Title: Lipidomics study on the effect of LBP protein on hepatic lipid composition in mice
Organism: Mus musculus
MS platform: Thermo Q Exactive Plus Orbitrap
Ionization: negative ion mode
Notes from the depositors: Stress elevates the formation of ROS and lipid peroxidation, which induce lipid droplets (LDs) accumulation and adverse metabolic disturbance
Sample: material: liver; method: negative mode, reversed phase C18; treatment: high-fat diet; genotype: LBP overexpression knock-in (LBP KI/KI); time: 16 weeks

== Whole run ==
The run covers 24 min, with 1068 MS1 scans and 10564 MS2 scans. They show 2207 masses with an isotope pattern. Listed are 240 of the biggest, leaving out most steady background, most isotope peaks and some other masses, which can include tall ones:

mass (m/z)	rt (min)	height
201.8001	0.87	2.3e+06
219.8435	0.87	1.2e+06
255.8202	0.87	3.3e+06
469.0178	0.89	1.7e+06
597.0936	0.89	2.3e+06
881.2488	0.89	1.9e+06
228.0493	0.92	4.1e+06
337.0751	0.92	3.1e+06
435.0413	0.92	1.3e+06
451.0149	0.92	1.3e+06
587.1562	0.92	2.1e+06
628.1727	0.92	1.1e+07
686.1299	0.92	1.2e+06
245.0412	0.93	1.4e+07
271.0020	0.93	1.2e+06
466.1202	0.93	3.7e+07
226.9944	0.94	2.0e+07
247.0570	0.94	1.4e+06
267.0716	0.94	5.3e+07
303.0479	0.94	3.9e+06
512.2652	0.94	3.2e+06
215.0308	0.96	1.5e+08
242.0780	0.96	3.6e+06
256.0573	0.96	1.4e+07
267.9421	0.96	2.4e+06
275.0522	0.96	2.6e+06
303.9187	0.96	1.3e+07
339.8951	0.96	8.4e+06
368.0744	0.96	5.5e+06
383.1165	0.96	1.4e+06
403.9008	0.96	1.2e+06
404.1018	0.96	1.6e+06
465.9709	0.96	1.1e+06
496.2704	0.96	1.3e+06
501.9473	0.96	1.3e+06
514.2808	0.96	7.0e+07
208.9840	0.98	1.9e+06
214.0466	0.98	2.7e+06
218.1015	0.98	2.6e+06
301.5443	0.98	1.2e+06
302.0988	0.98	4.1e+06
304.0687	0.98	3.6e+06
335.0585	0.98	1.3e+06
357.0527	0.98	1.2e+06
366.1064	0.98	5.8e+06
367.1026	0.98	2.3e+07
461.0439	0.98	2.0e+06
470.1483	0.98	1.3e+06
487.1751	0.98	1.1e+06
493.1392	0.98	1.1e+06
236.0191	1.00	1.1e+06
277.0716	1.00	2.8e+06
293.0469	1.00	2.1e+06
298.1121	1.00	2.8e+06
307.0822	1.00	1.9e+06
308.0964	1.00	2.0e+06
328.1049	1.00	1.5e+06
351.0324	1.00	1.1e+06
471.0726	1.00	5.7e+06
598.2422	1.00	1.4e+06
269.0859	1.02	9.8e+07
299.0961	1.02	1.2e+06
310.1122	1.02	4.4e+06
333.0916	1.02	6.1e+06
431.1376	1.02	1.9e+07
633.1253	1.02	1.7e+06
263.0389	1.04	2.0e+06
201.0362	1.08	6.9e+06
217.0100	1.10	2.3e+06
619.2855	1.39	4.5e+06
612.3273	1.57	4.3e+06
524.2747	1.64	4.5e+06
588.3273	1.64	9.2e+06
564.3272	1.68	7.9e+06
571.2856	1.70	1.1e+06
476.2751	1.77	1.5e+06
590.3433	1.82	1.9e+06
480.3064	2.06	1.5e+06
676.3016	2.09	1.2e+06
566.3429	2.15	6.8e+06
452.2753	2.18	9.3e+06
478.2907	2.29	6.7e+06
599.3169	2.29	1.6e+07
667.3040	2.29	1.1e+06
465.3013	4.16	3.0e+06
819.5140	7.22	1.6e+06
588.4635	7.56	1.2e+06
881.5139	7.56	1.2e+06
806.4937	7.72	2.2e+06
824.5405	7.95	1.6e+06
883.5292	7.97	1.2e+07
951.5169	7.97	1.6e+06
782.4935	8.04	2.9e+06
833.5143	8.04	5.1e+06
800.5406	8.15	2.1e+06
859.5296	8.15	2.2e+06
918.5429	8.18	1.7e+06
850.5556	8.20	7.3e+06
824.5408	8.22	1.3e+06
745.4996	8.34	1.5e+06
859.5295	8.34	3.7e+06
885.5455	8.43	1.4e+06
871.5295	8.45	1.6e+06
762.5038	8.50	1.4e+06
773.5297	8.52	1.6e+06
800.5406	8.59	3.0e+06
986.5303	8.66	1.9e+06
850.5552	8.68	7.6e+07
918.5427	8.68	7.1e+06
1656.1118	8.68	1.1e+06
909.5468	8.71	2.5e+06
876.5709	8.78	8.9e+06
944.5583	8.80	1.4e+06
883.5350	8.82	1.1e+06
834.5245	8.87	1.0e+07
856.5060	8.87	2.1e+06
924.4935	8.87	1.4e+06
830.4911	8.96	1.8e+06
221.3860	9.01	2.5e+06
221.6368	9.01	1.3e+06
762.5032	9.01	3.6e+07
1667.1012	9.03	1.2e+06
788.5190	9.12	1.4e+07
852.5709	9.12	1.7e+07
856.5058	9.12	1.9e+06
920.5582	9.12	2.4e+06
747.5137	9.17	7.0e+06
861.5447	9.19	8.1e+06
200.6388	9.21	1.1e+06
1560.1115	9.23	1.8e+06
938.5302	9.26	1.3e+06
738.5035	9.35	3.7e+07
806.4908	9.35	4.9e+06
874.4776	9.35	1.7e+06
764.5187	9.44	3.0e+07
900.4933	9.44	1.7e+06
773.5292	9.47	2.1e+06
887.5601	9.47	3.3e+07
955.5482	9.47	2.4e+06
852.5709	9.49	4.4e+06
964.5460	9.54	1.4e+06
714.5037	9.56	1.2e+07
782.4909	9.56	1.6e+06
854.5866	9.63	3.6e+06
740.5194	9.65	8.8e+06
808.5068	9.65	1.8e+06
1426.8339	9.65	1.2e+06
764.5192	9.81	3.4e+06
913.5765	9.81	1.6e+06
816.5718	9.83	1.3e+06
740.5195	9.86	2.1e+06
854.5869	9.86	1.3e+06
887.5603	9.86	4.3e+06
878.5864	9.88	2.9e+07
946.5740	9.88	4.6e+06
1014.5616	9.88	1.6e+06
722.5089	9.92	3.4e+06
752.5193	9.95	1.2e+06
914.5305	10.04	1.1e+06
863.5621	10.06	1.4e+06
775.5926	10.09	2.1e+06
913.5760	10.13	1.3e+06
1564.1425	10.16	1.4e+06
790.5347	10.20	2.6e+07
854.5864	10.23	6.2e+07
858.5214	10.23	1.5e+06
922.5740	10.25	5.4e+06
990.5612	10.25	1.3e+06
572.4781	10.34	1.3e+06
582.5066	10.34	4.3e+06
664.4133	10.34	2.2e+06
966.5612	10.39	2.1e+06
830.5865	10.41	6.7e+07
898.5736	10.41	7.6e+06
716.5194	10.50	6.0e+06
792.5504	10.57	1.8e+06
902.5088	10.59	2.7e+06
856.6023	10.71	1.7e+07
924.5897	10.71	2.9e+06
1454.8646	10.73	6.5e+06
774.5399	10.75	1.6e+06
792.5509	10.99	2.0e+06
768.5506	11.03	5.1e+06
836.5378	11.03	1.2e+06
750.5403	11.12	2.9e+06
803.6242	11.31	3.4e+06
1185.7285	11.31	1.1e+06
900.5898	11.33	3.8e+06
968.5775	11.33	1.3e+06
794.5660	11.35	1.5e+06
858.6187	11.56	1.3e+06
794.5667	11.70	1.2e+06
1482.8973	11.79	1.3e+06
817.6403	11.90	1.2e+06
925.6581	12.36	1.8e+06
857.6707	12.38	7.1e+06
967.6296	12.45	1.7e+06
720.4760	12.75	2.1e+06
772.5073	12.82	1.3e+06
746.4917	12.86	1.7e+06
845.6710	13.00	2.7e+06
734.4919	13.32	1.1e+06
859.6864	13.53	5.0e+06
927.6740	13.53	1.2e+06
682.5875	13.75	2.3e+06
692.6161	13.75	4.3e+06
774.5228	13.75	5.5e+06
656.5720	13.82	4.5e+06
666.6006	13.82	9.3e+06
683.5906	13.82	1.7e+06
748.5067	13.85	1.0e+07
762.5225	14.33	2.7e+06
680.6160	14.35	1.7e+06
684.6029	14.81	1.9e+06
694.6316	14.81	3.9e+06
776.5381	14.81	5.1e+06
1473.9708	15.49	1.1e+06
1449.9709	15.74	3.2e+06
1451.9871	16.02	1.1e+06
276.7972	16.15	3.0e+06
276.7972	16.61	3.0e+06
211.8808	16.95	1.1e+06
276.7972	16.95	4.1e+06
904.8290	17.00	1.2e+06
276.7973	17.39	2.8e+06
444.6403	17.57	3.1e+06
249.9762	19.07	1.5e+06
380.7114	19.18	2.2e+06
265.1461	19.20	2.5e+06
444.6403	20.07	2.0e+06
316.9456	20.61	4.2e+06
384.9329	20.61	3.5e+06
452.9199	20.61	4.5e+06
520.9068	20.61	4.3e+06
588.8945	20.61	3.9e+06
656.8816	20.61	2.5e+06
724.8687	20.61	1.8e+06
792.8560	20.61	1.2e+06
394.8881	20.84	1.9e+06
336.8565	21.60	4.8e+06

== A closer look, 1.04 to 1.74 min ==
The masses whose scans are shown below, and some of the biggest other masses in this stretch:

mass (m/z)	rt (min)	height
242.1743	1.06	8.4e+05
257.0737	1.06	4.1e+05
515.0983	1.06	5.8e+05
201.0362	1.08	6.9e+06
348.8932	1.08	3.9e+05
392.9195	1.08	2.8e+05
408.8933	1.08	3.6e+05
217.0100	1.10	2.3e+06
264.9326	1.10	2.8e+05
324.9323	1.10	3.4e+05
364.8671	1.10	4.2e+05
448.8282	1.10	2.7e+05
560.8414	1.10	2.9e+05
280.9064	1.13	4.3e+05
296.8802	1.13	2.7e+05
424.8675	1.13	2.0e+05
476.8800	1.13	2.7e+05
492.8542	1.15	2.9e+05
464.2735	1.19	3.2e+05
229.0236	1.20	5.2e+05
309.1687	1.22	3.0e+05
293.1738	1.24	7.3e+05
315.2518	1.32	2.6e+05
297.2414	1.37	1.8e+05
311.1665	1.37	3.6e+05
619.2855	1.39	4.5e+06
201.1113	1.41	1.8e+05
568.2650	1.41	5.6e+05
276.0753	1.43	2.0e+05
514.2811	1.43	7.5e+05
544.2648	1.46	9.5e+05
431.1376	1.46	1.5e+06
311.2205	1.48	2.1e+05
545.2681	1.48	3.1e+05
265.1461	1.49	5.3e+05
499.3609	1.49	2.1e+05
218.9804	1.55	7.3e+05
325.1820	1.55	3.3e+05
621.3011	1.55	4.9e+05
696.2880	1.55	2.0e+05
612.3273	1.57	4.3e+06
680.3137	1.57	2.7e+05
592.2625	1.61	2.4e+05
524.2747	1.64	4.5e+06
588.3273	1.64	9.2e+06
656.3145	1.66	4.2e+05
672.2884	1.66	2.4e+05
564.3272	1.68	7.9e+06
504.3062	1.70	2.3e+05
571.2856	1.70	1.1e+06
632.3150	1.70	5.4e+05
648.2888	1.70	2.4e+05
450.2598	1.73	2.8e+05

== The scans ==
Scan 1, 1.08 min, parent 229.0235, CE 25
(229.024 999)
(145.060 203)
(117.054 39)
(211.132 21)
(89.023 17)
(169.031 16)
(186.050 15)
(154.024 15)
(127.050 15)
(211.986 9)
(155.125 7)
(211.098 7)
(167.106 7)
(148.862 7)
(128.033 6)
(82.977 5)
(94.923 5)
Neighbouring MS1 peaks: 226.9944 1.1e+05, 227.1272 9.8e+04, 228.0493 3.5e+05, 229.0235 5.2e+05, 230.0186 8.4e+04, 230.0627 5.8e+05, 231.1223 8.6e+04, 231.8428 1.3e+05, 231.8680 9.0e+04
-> Reads as inorganic or metal-containing ion. This scan alone may not settle the call.

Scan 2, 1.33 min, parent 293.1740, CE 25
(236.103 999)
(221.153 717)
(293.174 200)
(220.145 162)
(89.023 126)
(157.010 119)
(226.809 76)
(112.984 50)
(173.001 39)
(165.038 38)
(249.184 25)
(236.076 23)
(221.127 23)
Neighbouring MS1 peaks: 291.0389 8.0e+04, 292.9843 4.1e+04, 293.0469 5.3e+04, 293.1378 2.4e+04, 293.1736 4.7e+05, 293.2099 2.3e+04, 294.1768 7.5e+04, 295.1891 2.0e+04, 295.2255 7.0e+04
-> Ion C17H25O4-, likely [M-H]- of C17H26O4; structure open.
Fragment ions:
  89.023: C3H5O3-
  220.145: C14H20O2-•
  221.153: C14H21O2-
  236.103: C13H16O4-•
  293.174: C17H25O4- precursor

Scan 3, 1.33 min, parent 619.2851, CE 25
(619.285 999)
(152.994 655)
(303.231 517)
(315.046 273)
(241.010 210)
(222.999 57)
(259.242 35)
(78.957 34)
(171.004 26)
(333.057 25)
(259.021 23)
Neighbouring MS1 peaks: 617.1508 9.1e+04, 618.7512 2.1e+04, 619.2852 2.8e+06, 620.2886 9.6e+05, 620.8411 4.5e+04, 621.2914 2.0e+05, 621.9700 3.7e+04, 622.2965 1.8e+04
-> Fragments are those of a lysophosphatidylinositol. Mass fits LPI 20:4, C29H49O12P, as [M-H]-.
Fragment ions:
  152.994: C3H6O5P-
  222.999: C6H8O7P-
  241.010: C6H10O8P-
  259.242: C19H31-
  303.231: C20H31O2-
  315.046: C9H16O10P-
  619.285: C29H48O12P- precursor

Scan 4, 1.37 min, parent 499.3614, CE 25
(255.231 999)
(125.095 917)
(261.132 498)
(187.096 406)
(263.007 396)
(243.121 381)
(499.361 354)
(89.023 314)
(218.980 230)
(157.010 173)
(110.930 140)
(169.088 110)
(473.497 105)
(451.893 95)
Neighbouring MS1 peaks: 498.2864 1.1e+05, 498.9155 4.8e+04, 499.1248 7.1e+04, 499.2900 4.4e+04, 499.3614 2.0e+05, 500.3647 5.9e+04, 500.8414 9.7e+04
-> Composition C28H51O7-; not identified further. Class: Glycerolipids. This scan alone may not settle the call.
Fragment ions:
  125.095: C8H13O-
  187.096: C9H15O4-
  243.121: C12H19O5-
  255.231: C16H31O2-
  261.132: C12H21O6-
  499.361: C28H51O7- precursor

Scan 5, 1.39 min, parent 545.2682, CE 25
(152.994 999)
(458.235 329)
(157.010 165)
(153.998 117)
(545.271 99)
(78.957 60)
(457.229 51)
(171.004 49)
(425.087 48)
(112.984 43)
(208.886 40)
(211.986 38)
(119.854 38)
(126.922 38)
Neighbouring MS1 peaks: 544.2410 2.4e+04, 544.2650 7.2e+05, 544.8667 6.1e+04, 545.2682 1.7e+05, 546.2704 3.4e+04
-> Tentatively the lipid LPS 20:4 (C26H44NO9P, [M-H]-). What was isolated is the M+1 isotope of that ion.

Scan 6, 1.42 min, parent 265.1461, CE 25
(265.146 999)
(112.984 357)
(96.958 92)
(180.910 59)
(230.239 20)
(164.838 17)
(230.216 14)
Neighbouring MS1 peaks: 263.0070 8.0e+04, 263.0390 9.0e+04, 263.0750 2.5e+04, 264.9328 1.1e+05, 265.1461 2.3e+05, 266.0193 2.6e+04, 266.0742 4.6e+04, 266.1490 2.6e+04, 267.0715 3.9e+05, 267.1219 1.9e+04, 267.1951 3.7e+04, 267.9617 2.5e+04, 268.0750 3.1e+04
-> Reads as inorganic or metal-containing ion.

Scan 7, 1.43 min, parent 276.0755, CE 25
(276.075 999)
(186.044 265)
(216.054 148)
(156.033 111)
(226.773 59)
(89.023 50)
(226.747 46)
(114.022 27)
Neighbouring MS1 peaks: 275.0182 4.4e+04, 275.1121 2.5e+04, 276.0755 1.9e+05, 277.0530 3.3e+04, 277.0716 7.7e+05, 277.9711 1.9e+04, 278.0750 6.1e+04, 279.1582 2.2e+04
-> Mass differences fit C2H4O2 to 216.054, C6H10O5 to 114.022.

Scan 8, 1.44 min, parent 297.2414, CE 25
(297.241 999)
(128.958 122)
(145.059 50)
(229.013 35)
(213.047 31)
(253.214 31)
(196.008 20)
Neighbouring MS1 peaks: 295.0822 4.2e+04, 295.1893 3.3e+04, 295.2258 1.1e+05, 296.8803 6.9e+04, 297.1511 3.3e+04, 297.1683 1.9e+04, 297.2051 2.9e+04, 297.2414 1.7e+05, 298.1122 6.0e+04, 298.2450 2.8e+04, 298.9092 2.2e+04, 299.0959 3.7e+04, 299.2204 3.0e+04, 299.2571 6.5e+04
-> Composition C18H33O3-; not identified further. This scan alone may not settle the call.

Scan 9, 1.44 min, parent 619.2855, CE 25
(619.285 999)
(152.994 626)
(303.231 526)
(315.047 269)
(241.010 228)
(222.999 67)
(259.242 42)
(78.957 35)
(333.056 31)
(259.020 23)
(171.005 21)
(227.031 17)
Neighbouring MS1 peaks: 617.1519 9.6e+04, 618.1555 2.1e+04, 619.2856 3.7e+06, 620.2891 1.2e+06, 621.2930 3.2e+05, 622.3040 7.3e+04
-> Lipid: LPI 20:4 (C29H49O12P, [M-H]-).
Fragment ions:
  152.994: C3H6O5P-
  222.999: C6H8O7P-
  241.010: C6H10O8P-
  259.242: C19H31-
  303.231: C20H31O2-
  315.047: C9H16O10P-
  333.056: C9H18O11P-
  619.285: C29H48O12P- precursor

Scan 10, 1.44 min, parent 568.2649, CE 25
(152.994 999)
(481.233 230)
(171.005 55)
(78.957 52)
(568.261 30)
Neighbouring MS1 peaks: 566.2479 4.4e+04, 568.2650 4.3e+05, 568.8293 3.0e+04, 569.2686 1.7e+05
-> Tentatively the lipid LPS 22:6 (C28H44NO9P, [M-H]-).
Fragment ions:
  152.994: C3H6O5P-
  171.005: C3H8O6P-
  481.233: C25H38O7P-
  568.261: C28H43NO9P- precursor

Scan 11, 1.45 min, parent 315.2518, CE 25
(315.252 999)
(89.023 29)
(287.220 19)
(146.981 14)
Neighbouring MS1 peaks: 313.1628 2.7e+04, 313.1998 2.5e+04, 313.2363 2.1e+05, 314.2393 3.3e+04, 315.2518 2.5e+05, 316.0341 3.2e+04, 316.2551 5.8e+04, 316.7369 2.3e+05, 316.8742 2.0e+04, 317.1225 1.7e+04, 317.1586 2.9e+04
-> Ion formula probably C18H35O4-. This scan alone may not settle the call.

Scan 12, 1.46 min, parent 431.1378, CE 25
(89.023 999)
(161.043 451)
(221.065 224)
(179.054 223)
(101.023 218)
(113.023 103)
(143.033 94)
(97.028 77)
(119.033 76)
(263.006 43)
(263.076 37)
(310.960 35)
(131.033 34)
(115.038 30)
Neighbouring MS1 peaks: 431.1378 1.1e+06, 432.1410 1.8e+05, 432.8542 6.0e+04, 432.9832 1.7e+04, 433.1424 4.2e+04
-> Ion formula probably C15H27O14-.
Fragment ions:
  101.023: C4H5O3-
  113.023: C5H5O3-
  119.033: C4H7O4-
  143.033: C6H7O4-
  161.043: C6H9O5-
  179.054: C6H11O6-
  221.065: C8H13O7-

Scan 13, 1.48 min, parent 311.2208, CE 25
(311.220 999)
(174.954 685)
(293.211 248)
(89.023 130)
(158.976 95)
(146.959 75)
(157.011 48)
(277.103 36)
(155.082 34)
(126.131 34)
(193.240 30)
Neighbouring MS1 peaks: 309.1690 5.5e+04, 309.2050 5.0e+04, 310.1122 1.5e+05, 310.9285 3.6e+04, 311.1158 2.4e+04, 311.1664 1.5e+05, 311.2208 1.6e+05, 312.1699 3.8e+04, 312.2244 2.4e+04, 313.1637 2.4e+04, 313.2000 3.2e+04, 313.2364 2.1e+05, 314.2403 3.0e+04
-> Composition C18H31O4-; not identified further. This scan alone may not settle the call. The spectrum may be mixed.

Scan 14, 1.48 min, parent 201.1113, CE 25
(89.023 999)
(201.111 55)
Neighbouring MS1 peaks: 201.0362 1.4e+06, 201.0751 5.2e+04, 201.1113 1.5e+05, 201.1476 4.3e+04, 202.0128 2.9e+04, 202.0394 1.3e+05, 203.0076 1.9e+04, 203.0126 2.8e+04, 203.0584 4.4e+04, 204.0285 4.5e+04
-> Ion formula probably C10H17O4-. Some main peaks are unassigned, so the spectrum may be mixed. The spectrum may be mixed.

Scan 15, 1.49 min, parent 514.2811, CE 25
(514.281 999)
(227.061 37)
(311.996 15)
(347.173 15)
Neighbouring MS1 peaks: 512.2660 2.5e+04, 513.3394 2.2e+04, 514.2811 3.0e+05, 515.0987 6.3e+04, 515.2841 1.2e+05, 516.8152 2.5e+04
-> Ion formula probably C26H44NO7S-.
Fragment ions:
  227.061: C10H13NO3S-•
  514.281: C26H44NO7S- precursor

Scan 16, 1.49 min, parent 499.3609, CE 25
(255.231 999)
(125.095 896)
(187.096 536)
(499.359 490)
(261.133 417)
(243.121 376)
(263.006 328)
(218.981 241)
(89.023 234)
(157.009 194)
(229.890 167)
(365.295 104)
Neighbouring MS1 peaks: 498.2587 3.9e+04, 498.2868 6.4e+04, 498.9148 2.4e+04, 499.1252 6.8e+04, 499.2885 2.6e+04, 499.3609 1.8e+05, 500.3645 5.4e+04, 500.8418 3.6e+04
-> Composition C28H51O7-; not identified further. Class: Glycerolipids.
Fragment ions:
  89.023: C3H5O3-
  125.095: C8H13O-
  187.096: C9H15O4-
  243.121: C12H19O5-
  255.231: C16H31O2-
  261.133: C12H21O6-
  499.359: C28H51O7- precursor

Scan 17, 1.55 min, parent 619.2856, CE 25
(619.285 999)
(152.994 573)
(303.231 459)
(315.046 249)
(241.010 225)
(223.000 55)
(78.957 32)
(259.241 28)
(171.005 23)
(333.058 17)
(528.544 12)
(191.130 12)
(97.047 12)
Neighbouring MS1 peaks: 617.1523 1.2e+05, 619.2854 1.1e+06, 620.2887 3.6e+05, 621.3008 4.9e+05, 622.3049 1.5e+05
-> [M-H]- of LPI 20:4, C29H49O12P (rule-based lipid annotation).
Fragment ions:
  152.994: C3H6O5P-
  223.000: C6H8O7P-
  241.010: C6H10O8P-
  259.241: C19H31-
  303.231: C20H31O2-
  315.046: C9H16O10P-
  619.285: C29H48O12P- precursor

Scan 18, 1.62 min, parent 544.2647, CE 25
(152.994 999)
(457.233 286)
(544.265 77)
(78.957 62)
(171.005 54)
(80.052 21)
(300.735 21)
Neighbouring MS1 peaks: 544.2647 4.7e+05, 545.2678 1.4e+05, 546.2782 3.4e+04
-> Lipid LPS 20:4 (C26H44NO9P, [M-H]-); chains and positions are not fixed.
Fragment ions:
  152.994: C3H6O5P-
  171.005: C3H8O6P-
  457.233: C23H38O7P-
  544.265: C26H43NO9P- precursor

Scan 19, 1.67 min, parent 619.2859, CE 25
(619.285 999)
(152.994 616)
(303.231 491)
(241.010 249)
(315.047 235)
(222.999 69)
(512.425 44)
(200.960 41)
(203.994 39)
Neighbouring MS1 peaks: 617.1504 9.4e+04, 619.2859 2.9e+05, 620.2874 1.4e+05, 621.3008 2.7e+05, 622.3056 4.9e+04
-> Lipid: LPI 20:4 (C29H49O12P, [M-H]-).
Fragment ions:
  152.994: C3H6O5P-
  222.999: C6H8O7P-
  241.010: C6H10O8P-
  303.231: C20H31O2-
  315.047: C16H11O7-
  619.285: C29H48O12P- precursor

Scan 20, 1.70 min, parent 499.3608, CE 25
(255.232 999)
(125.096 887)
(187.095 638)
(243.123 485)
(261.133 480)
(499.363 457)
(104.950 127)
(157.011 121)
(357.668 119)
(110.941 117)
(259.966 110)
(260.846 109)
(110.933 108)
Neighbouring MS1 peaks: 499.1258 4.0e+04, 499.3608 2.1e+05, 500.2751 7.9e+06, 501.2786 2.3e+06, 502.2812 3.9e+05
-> Composition C28H51O7-; not identified further. Class: Glycerolipids.
Fragment ions:
  125.096: C8H13O-
  187.095: C9H15O4-
  255.232: C16H31O2-
  261.133: C12H21O6-
  499.363: C28H51O7- precursor

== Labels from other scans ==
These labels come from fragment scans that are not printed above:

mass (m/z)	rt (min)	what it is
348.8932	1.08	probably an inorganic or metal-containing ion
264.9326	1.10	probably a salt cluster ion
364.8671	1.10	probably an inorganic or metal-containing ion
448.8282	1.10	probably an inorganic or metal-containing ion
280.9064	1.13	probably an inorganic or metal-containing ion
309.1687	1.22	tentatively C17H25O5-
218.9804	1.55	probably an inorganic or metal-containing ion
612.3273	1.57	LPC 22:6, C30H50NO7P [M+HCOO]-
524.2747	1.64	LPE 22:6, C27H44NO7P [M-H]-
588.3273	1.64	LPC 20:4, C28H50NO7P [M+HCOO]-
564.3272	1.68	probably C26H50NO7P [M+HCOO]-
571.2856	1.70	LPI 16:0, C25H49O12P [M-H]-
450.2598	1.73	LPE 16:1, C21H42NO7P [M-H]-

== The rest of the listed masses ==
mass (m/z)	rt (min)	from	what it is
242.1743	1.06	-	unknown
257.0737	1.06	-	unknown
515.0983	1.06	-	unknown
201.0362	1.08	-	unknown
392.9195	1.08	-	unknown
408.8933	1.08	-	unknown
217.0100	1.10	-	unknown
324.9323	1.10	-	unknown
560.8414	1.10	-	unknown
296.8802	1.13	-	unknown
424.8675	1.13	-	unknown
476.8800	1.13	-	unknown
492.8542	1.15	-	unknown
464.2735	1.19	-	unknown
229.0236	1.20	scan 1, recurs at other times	probably an inorganic or metal-containing ion (perhaps background, or a peak's tail)
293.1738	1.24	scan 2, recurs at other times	probably C17H26O4 [M-H]- (perhaps background, or a peak's tail)
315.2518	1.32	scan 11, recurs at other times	tentatively C18H35O4- (perhaps background, or a peak's tail)
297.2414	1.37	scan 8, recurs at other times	probably C18H33O3- (perhaps background, or a peak's tail)
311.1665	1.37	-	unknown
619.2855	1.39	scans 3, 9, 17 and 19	LPI 20:4, C29H49O12P [M-H]-
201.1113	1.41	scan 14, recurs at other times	tentatively C10H17O4- (the spectrum may be mixed) (perhaps background, or a peak's tail)
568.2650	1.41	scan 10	tentatively LPS 22:6, C28H44NO9P [M-H]-
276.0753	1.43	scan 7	unknown
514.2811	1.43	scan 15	tentatively C26H44NO7S-
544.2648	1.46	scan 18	LPS 20:4, C26H44NO9P [M-H]-
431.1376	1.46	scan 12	tentatively C15H27O14-
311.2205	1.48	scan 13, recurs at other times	probably C18H31O4- (the spectrum may be mixed) (perhaps background, or a peak's tail)
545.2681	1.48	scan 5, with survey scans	probably an isotope peak of 544.2648
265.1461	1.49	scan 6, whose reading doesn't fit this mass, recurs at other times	unknown (perhaps background, or a peak's tail)
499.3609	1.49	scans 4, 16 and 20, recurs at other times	probably C28H51O7- (perhaps background, or a peak's tail)
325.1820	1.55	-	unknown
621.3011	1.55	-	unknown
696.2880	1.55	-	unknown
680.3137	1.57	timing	probably [M+HCOO+HCOONa]- of the molecule that gives 612.3273 (LPC 22:6)
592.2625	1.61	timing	probably [M-H+HCOONa]- of the molecule that gives 524.2747 (LPE 22:6)
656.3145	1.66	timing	probably [M+HCOO+HCOONa]- of the molecule that gives 588.3273 (LPC 20:4)
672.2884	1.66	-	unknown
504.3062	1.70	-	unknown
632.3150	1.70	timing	probably [M+HCOO+HCOONa]- of the molecule that gives 564.3272 (C26H50NO7P)
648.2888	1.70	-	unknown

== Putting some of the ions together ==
- At 1.57 min, 2 masses probably come from one molecule, LPC 22:6 (C30H50NO7P): 612.3273 [M+HCOO]- and 680.3137 [M+HCOO+HCOONa]-.
- At 1.64 min, 2 masses probably come from one molecule, LPC 20:4 (C28H50NO7P): 588.3273 [M+HCOO]- and 656.3145 [M+HCOO+HCOONa]-.
- At 1.64 min, 2 masses probably come from one molecule, LPE 22:6 (C27H44NO7P): 524.2747 [M-H]- and 592.2625 [M-H+HCOONa]-.
- At 1.68 min, 2 masses probably come from one molecule, C26H50NO7P: 564.3272 [M+HCOO]- and 632.3150 [M+HCOO+HCOONa]-.